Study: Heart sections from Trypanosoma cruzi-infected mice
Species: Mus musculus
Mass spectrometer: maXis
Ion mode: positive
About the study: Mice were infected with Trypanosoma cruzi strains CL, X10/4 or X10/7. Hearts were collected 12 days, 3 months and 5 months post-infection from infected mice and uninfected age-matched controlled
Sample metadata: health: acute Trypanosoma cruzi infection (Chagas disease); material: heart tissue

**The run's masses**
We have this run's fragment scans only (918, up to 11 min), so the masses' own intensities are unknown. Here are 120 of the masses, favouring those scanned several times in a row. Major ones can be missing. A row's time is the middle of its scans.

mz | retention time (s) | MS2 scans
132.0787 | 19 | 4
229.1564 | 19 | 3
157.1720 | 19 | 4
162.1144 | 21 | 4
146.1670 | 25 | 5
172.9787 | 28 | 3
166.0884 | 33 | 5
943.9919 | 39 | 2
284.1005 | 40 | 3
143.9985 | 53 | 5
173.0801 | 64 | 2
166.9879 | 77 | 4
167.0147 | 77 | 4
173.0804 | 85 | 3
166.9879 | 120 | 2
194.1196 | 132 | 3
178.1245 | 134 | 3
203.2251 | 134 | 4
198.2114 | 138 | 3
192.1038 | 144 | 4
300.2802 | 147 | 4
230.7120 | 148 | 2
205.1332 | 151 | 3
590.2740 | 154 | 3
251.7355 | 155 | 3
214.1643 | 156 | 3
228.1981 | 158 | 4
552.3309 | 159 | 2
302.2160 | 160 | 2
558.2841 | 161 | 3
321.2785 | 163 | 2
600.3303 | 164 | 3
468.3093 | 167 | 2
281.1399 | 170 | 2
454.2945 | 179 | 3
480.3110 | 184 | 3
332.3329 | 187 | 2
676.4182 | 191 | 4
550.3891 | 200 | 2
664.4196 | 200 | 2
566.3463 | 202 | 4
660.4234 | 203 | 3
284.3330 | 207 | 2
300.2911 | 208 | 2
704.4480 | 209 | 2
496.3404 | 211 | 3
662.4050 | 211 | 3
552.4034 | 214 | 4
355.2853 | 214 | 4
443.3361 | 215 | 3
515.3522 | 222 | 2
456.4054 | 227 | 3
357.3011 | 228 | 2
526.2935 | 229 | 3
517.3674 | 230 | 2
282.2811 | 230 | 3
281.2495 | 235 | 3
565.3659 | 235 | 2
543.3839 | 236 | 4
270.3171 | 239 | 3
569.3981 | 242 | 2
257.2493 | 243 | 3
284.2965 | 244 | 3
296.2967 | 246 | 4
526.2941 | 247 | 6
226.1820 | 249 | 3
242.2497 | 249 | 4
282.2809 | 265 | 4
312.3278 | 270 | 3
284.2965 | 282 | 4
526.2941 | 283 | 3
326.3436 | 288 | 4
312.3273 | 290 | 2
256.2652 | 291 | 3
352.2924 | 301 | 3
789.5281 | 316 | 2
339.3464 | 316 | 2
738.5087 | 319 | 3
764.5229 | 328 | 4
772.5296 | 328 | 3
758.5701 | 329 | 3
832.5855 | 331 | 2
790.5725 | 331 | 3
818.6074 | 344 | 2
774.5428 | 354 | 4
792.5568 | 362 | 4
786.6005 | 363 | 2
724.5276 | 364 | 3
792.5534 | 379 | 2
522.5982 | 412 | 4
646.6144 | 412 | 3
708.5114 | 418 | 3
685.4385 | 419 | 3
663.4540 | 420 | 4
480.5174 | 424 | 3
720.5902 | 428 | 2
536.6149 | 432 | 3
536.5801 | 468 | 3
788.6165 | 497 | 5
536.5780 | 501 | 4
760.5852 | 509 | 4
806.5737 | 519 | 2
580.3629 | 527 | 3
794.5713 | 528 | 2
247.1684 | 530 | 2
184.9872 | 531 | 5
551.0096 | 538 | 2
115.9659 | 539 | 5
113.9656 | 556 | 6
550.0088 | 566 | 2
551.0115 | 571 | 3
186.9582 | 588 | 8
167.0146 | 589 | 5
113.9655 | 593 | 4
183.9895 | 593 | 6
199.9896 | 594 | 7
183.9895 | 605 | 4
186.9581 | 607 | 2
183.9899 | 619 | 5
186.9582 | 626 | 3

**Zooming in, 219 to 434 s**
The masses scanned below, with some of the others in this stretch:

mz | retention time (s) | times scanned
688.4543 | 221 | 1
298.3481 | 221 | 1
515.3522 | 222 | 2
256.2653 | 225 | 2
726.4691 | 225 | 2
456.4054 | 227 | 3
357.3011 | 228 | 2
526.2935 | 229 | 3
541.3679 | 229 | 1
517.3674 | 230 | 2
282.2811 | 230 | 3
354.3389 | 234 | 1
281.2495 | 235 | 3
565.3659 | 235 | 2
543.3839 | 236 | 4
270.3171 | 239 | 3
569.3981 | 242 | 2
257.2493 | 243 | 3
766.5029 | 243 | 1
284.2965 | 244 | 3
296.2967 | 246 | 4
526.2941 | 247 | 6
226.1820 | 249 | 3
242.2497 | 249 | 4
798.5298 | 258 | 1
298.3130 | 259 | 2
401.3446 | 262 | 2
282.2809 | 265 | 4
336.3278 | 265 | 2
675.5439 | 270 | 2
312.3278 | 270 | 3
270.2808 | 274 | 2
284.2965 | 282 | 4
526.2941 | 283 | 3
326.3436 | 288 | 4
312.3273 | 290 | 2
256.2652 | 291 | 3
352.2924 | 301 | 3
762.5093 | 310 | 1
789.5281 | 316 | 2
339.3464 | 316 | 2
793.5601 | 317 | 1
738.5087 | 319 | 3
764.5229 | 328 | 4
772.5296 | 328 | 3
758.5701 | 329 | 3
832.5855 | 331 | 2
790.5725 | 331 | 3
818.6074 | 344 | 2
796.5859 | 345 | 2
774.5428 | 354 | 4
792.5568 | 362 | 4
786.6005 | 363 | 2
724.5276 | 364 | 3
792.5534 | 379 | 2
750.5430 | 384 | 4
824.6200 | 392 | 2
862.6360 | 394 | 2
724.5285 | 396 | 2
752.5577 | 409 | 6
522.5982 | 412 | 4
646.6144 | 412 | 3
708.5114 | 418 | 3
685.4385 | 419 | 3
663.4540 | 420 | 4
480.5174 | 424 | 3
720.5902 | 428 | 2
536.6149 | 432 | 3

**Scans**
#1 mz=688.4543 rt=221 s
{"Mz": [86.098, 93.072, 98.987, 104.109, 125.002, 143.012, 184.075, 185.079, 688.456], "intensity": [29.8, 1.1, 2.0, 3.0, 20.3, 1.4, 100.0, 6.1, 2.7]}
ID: Tentative composition C36H67NO9P+. Class: Glycerophospholipids.

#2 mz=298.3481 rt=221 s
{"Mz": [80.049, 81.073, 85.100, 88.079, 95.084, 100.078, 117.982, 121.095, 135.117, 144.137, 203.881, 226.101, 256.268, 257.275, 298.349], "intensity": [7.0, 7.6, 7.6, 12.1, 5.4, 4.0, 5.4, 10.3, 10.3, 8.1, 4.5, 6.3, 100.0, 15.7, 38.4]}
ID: Tentative composition C20H44N+. This scan alone may not settle the call. Some main peaks are unassigned, so the spectrum may be mixed.

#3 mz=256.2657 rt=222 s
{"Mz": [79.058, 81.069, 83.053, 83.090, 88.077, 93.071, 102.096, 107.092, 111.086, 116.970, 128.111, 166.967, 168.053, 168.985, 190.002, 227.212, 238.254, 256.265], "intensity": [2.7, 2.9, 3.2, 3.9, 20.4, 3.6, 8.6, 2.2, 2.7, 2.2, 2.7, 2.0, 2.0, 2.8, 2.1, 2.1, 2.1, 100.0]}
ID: The ion is C16H34NO+. This scan alone may not settle the call.

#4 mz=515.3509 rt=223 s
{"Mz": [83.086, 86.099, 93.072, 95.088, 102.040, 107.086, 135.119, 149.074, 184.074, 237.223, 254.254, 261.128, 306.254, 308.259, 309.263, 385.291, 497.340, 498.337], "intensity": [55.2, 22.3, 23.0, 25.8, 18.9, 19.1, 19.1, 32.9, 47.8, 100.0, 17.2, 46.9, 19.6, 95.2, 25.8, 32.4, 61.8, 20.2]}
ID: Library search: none. Formula: undetermined. Precursor loses H2O to 497.340. Low-mass fragments fit 107.086 C8H11+, 83.086 C6H11+.

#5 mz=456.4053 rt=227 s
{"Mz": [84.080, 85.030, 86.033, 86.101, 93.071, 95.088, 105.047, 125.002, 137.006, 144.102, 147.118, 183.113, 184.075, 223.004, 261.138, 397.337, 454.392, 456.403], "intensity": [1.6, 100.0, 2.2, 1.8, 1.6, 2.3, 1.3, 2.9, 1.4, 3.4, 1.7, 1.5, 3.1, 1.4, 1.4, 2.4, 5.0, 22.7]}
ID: The ion is C27H54NO4+. This scan alone may not settle the call. Some main peaks are unassigned, so the spectrum may be mixed.

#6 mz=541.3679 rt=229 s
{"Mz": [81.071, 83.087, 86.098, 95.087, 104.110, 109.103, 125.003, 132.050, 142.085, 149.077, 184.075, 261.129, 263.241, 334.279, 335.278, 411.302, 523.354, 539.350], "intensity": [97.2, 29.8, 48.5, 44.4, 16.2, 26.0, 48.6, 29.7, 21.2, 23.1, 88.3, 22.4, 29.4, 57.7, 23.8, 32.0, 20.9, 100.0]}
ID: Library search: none. Formula: undetermined. Low-mass fragments fit 86.098 C5H12N+, 83.087 C6H11+, 81.071 C6H9+.

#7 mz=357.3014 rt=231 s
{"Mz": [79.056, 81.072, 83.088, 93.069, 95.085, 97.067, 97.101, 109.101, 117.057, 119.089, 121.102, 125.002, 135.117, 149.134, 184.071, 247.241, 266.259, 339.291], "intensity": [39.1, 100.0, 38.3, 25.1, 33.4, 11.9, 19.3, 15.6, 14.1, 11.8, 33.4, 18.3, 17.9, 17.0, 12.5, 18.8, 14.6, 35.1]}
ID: The ion is C21H41O4+.

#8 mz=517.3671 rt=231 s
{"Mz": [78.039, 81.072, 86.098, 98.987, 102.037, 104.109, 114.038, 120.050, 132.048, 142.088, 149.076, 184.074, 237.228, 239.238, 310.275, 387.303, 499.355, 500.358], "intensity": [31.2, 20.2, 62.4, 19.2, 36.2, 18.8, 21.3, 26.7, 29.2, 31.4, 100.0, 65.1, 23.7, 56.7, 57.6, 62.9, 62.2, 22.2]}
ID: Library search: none. Formula: undetermined. Precursor loses H2O to 499.355. Low-mass fragments fit 142.088 C7H12NO2+, 86.098 C5H12N+.

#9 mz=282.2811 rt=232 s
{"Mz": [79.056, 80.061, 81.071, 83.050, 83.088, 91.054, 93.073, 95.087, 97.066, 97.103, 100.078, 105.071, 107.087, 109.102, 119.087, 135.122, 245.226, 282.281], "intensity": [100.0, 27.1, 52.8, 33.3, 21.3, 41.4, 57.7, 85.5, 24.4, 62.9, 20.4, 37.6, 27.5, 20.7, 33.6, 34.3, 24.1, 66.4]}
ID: Tentative composition C18H36NO+.
Peaks: 81.071 = C6H9+ | 83.050 = C5H7O+ | 91.054 = C7H7+ | 95.087 = C7H11+ | 97.066 = C6H9O+ | 97.103 = C7H13+ | 105.071 = C8H9+ | 107.087 = C8H11+ | 109.102 = C8H13+ | 119.087 = C9H11+ | 282.281 = precursor

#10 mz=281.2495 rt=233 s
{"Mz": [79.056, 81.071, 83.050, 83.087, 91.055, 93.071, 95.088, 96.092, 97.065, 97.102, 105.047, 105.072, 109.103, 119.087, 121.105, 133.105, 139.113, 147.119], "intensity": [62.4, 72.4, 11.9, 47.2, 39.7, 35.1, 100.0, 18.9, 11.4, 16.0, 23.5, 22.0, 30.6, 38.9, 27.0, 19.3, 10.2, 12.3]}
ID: Tentative composition C18H33O2+.
Peaks: 81.071 = C6H9+ | 83.050 = C5H7O+ | 83.087 = C6H11+ | 91.055 = C7H7+ | 93.071 = C7H9+ | 97.065 = C6H9O+ | 97.102 = C7H13+ | 109.103 = C8H13+ | 119.087 = C9H11+ | 139.113 = C9H15O+

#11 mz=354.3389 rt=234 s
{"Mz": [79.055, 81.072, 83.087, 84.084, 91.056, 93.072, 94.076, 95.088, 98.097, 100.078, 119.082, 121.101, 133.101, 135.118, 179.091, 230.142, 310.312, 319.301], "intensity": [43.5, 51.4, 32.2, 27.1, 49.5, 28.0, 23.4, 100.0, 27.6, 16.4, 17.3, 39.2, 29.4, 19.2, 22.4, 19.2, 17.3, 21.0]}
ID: The ion is C22H44NO2+. This scan alone may not settle the call.

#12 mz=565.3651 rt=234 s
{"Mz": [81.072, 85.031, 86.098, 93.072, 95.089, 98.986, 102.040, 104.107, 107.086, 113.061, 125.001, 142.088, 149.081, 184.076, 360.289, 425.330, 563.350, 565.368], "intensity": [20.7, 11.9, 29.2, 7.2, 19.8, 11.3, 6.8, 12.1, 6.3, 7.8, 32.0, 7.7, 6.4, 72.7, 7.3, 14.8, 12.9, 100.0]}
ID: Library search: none. Formula: undetermined. Low-mass fragments fit 142.088 C7H12NO2+, 107.086 C8H11+, 104.107 C5H14NO+, 86.098 C5H12N+.

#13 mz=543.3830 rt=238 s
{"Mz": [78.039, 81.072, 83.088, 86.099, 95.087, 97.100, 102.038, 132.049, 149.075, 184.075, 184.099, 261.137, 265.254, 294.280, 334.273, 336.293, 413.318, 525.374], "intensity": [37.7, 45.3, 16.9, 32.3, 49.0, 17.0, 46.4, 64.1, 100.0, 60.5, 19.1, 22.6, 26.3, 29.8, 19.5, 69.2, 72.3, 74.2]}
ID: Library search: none. Tentative formulas, best first: C29H55N2O5S+, score 0.42. Precursor loses H2O to 525.374. Low-mass fragments fit 97.100 C7H13+, 95.087 C7H11+.

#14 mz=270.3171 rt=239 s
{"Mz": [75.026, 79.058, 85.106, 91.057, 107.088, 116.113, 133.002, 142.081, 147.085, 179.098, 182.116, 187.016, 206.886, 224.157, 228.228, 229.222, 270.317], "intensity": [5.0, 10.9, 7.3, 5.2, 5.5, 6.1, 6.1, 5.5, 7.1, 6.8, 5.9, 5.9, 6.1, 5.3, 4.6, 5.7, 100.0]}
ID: The ion is C18H40N+. This scan alone may not settle the call.

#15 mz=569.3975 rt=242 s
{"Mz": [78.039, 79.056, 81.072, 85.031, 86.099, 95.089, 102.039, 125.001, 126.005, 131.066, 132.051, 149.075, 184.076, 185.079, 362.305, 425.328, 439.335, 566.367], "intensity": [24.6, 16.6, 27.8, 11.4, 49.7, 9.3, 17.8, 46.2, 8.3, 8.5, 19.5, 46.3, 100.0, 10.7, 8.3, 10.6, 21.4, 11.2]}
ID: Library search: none. Formula: undetermined.

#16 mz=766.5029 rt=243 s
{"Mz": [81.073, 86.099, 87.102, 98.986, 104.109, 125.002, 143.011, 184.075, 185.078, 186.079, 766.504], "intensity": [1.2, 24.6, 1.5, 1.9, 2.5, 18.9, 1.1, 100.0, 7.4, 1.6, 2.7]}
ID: Tentatively the lipid PC 34:6;O (C42H72NO9P, [M+H]+).

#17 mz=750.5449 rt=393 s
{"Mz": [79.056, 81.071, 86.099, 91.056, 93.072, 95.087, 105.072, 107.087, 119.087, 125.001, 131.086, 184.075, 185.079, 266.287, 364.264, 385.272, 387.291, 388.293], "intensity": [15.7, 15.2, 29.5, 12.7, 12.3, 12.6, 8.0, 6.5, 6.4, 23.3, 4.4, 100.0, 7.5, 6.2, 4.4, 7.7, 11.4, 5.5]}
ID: Tentative composition C43H77NO7P+. Class: Glycerophospholipids.
Peaks: 81.071 = C6H9+ | 91.056 = C7H7+ | 95.087 = C7H11+ | 107.087 = C8H11+ | 119.087 = C9H11+ | 131.086 = C10H11+ | 266.287 = C18H36N+ | 387.291 = C25H39O3+

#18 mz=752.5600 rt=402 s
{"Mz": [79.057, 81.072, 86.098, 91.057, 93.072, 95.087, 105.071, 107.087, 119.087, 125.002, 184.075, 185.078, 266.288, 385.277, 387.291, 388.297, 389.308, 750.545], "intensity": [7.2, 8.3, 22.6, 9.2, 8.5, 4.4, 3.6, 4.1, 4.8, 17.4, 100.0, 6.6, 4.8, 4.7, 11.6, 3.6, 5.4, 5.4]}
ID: Tentative composition C43H79NO7P+. This scan alone may not settle the call.
Peaks: 86.098 = C5H12N+ | 93.072 = C7H9+ | 95.087 = C7H11+ | 119.087 = C9H11+ | 385.277 = C25H37O3+ | 387.291 = C25H39O3+ | 389.308 = C25H41O3+

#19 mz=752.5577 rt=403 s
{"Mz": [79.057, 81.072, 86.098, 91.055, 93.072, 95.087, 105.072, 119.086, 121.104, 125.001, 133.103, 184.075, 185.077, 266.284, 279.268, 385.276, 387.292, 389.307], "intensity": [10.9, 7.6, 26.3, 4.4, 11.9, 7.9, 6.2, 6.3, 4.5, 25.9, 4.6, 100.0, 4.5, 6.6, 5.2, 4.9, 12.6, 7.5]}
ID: Tentative composition C43H79NO7P+. Class: Glycerophospholipids. This scan alone may not settle the call.
Peaks: 86.098 = C5H12N+ | 91.055 = C7H7+ | 95.087 = C7H11+ | 119.086 = C9H11+ | 133.103 = C10H13+ | 266.284 = C18H36N+ | 279.268 = C19H35O+ | 385.276 = C25H37O3+ | 387.292 = C25H39O3+ | 389.307 = C25H41O3+

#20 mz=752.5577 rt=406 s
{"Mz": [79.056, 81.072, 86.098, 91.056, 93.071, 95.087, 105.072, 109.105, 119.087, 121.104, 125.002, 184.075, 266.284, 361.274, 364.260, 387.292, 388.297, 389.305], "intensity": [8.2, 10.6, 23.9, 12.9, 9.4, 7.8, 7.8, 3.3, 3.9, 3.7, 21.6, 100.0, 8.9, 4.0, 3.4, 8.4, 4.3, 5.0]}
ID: Tentative composition C43H79NO7P+. Class: Glycerophospholipids. This scan alone may not settle the call.
Peaks: 91.056 = C7H7+ | 93.071 = C7H9+ | 95.087 = C7H11+ | 105.072 = C8H9+ | 266.284 = C18H36N+ | 387.292 = C25H39O3+ | 389.305 = C25H41O3+

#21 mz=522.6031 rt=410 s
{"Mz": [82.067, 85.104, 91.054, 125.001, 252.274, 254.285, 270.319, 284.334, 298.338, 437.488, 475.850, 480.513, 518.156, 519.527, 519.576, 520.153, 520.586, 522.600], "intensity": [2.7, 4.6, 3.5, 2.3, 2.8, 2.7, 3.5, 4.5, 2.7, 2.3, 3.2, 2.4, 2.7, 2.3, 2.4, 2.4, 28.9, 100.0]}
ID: Tentative composition C36H76N+. This scan alone may not settle the call.

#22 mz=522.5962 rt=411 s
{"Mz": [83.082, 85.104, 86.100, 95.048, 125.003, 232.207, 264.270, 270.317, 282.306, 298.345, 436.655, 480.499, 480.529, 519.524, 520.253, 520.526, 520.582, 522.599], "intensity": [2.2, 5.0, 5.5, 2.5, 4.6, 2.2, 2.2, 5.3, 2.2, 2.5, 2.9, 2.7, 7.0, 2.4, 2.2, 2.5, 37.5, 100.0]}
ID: Tentative composition C36H76N+.

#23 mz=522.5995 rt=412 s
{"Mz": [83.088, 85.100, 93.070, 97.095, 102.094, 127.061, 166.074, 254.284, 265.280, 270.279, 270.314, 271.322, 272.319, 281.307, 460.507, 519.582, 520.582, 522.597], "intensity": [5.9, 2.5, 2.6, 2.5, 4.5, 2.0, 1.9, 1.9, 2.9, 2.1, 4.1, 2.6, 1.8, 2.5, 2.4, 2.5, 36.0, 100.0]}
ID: Tentative composition C36H76N+. This scan alone may not settle the call.

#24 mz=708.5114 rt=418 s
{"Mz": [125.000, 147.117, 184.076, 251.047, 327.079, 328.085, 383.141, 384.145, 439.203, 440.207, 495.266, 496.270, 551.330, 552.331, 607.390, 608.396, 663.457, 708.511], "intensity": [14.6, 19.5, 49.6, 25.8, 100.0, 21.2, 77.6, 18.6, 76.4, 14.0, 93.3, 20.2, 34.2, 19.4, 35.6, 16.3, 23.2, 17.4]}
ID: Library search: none. Formula: undetermined. Precursor loses C2H7N to 663.457.

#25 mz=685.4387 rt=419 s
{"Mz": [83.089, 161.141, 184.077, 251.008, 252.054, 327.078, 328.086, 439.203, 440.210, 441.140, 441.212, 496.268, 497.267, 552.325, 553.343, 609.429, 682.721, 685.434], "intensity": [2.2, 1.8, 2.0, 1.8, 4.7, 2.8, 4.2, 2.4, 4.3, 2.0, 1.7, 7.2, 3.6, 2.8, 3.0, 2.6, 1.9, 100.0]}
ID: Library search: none. Formula: undetermined. Low-mass fragments fit 161.141 C6H17N4O+.

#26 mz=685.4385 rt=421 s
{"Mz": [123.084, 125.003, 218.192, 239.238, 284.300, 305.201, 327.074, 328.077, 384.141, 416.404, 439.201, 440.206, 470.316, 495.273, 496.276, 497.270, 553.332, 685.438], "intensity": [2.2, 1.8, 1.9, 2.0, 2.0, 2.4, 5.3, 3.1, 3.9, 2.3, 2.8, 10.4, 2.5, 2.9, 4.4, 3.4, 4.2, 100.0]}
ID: Likely formula C42H63O4P ([M+Na]+, ion C42H63NaO4P+). Another ion of the same compound would help confirm this.
Peaks: 239.238 = C16H31O+ | 327.074 = C16H17NaO4P+ | 685.438 = precursor

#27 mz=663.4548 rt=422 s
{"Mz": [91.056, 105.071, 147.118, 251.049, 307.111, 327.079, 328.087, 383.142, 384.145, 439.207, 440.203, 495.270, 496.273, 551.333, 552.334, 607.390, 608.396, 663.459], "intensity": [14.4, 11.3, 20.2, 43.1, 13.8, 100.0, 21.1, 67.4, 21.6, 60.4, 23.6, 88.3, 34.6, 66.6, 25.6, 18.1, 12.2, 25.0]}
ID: Elutes with scan 26, and together they fit one molecule, C42H63O4P, as [M+Na]+ there and [M+H]+ here. Formula C42H63O4P, ion [M+H]+. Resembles Tris(2,4-di-tert-butylphenyl)phosphate (c1(C(C)(C)C)ccc(OP(=O)(Oc2ccc(C(C)(C)C)cc2C(C)(C)C)Oc2ccc(C(C)(C)C)cc2C(C)(C)C)c(C(C)(C)C)c1) but not peak for peak; possibly an isomer. Class: Organic acids and derivatives / Organic phosphoric acids and derivatives.
Peaks: 383.142 = C22H24O4P+ | 439.207 = C26H32O4P+ | 495.270 = C30H40O4P+ | 551.333 = C34H48O4P+ | 607.390 = C38H56O4P+ | 663.459 = precursor

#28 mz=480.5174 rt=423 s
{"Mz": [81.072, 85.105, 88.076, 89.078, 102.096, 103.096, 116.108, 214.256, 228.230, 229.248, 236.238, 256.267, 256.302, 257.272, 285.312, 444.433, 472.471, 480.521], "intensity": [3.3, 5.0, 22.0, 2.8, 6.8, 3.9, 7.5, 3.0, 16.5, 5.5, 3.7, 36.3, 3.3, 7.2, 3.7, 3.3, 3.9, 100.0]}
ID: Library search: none. Formula: undetermined. Low-mass fragments fit 116.108 C6H14NO+, 88.076 C4H10NO+.

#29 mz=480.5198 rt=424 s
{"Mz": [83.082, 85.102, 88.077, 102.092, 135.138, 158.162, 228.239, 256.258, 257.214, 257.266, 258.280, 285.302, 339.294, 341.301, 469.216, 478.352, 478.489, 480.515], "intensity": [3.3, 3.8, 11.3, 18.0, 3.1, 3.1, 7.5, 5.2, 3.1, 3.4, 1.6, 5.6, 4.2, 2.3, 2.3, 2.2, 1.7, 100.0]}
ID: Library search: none. Formula: undetermined. Low-mass fragments fit 88.077 C4H10NO+, 85.102 C6H13+.

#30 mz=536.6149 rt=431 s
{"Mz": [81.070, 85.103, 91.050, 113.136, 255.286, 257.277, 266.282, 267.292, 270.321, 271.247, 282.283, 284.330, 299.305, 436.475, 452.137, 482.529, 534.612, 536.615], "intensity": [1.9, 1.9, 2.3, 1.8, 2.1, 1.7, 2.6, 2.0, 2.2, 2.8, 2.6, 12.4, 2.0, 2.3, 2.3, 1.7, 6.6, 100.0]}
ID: Tentative composition C37H78N+. This scan alone may not settle the call.

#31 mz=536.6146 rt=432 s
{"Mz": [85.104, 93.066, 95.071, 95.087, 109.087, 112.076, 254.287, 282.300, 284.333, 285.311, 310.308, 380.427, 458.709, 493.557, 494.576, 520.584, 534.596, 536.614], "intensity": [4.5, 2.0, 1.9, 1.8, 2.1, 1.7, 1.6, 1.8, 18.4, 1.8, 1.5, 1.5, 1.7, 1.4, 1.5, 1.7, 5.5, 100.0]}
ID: Tentative composition C37H78N+.
Peaks: 254.287 = C17H36N+ | 284.333 = C19H42N+ | 380.427 = C26H54N+ | 520.584 = C36H74N+ | 536.614 = precursor
Possible structures for C37H77N [M+H]+ (probability): N-methyl-N-octadecyloctadecan-1-amine, CCCCCCCCCCCCCCCCCCN(C)CCCCCCCCCCCCCCCCCC, p=34% | heptatriacontan-19-amine, CCCCCCCCCCCCCCCCCCC(N)CCCCCCCCCCCCCCCCCC, p=3% | none of these, p=63%

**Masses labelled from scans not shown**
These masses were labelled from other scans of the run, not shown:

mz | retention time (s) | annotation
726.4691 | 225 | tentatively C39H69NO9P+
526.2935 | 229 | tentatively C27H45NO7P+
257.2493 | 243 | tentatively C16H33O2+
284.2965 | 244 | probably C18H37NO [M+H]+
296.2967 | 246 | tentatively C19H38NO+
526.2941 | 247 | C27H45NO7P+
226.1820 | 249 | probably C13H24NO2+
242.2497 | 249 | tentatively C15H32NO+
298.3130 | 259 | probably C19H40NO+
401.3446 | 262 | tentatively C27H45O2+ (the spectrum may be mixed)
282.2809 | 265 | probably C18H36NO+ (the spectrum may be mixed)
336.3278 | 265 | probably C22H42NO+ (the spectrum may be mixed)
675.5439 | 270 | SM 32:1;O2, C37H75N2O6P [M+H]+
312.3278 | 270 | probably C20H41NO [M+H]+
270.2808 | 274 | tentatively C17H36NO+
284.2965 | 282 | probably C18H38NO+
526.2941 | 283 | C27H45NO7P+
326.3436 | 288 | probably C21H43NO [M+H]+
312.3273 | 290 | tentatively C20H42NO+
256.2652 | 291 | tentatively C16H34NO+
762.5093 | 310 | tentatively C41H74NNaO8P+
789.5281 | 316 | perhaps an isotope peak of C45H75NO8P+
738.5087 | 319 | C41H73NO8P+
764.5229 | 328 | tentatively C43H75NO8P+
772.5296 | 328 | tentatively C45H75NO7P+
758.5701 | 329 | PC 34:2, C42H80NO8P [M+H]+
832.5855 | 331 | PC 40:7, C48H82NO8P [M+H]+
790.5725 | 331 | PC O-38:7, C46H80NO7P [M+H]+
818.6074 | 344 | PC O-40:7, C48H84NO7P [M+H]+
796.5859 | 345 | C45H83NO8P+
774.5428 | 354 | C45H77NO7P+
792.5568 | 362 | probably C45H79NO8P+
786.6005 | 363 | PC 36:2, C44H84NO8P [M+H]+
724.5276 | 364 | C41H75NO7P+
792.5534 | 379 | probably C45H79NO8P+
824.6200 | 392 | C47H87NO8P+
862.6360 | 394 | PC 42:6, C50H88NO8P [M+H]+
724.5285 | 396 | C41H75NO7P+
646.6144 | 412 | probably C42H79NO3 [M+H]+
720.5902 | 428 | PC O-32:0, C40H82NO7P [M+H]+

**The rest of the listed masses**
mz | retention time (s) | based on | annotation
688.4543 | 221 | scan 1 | tentatively C36H67NO9P+
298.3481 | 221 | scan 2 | tentatively C20H44N+ (the spectrum may be mixed)
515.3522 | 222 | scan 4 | no label
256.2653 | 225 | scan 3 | probably C16H34NO+
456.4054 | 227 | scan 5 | probably C27H54NO4+ (the spectrum may be mixed)
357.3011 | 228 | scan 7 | probably C21H41O4+
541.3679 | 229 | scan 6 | no label
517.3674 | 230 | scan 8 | no label
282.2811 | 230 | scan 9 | tentatively C18H36NO+
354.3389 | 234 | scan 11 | probably C22H44NO2+
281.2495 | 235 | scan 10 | tentatively C18H33O2+
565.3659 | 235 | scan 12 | no label
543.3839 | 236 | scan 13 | no label
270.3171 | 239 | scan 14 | probably C18H40N+
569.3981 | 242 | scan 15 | no label
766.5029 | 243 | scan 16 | tentatively PC 34:6;O, C42H72NO9P [M+H]+
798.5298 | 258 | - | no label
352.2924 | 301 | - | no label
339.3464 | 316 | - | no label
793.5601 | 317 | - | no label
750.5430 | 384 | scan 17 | tentatively C43H77NO7P+
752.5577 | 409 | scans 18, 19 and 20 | tentatively C43H79NO7P+
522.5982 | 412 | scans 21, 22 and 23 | tentatively C36H76N+
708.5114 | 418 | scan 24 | no label
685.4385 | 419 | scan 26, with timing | probably [M+Na]+ of the molecule that gives 663.4540 (tentatively Tris(2,4-di-tert-butylphenyl)phosphate or an isomer), usually a lab contaminant
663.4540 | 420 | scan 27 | tentatively Tris(2,4-di-tert-butylphenyl)phosphate or an isomer, C42H63O4P [M+H]+, usually a lab contaminant
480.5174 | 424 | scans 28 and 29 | no label
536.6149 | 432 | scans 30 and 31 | tentatively C37H78N+

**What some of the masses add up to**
- At 420 s, 2 masses probably come from one molecule, tentatively Tris(2,4-di-tert-butylphenyl)phosphate or an isomer (C42H63O4P), usually a lab contaminant: 663.4540 [M+H]+ and 685.4385 [M+Na]+.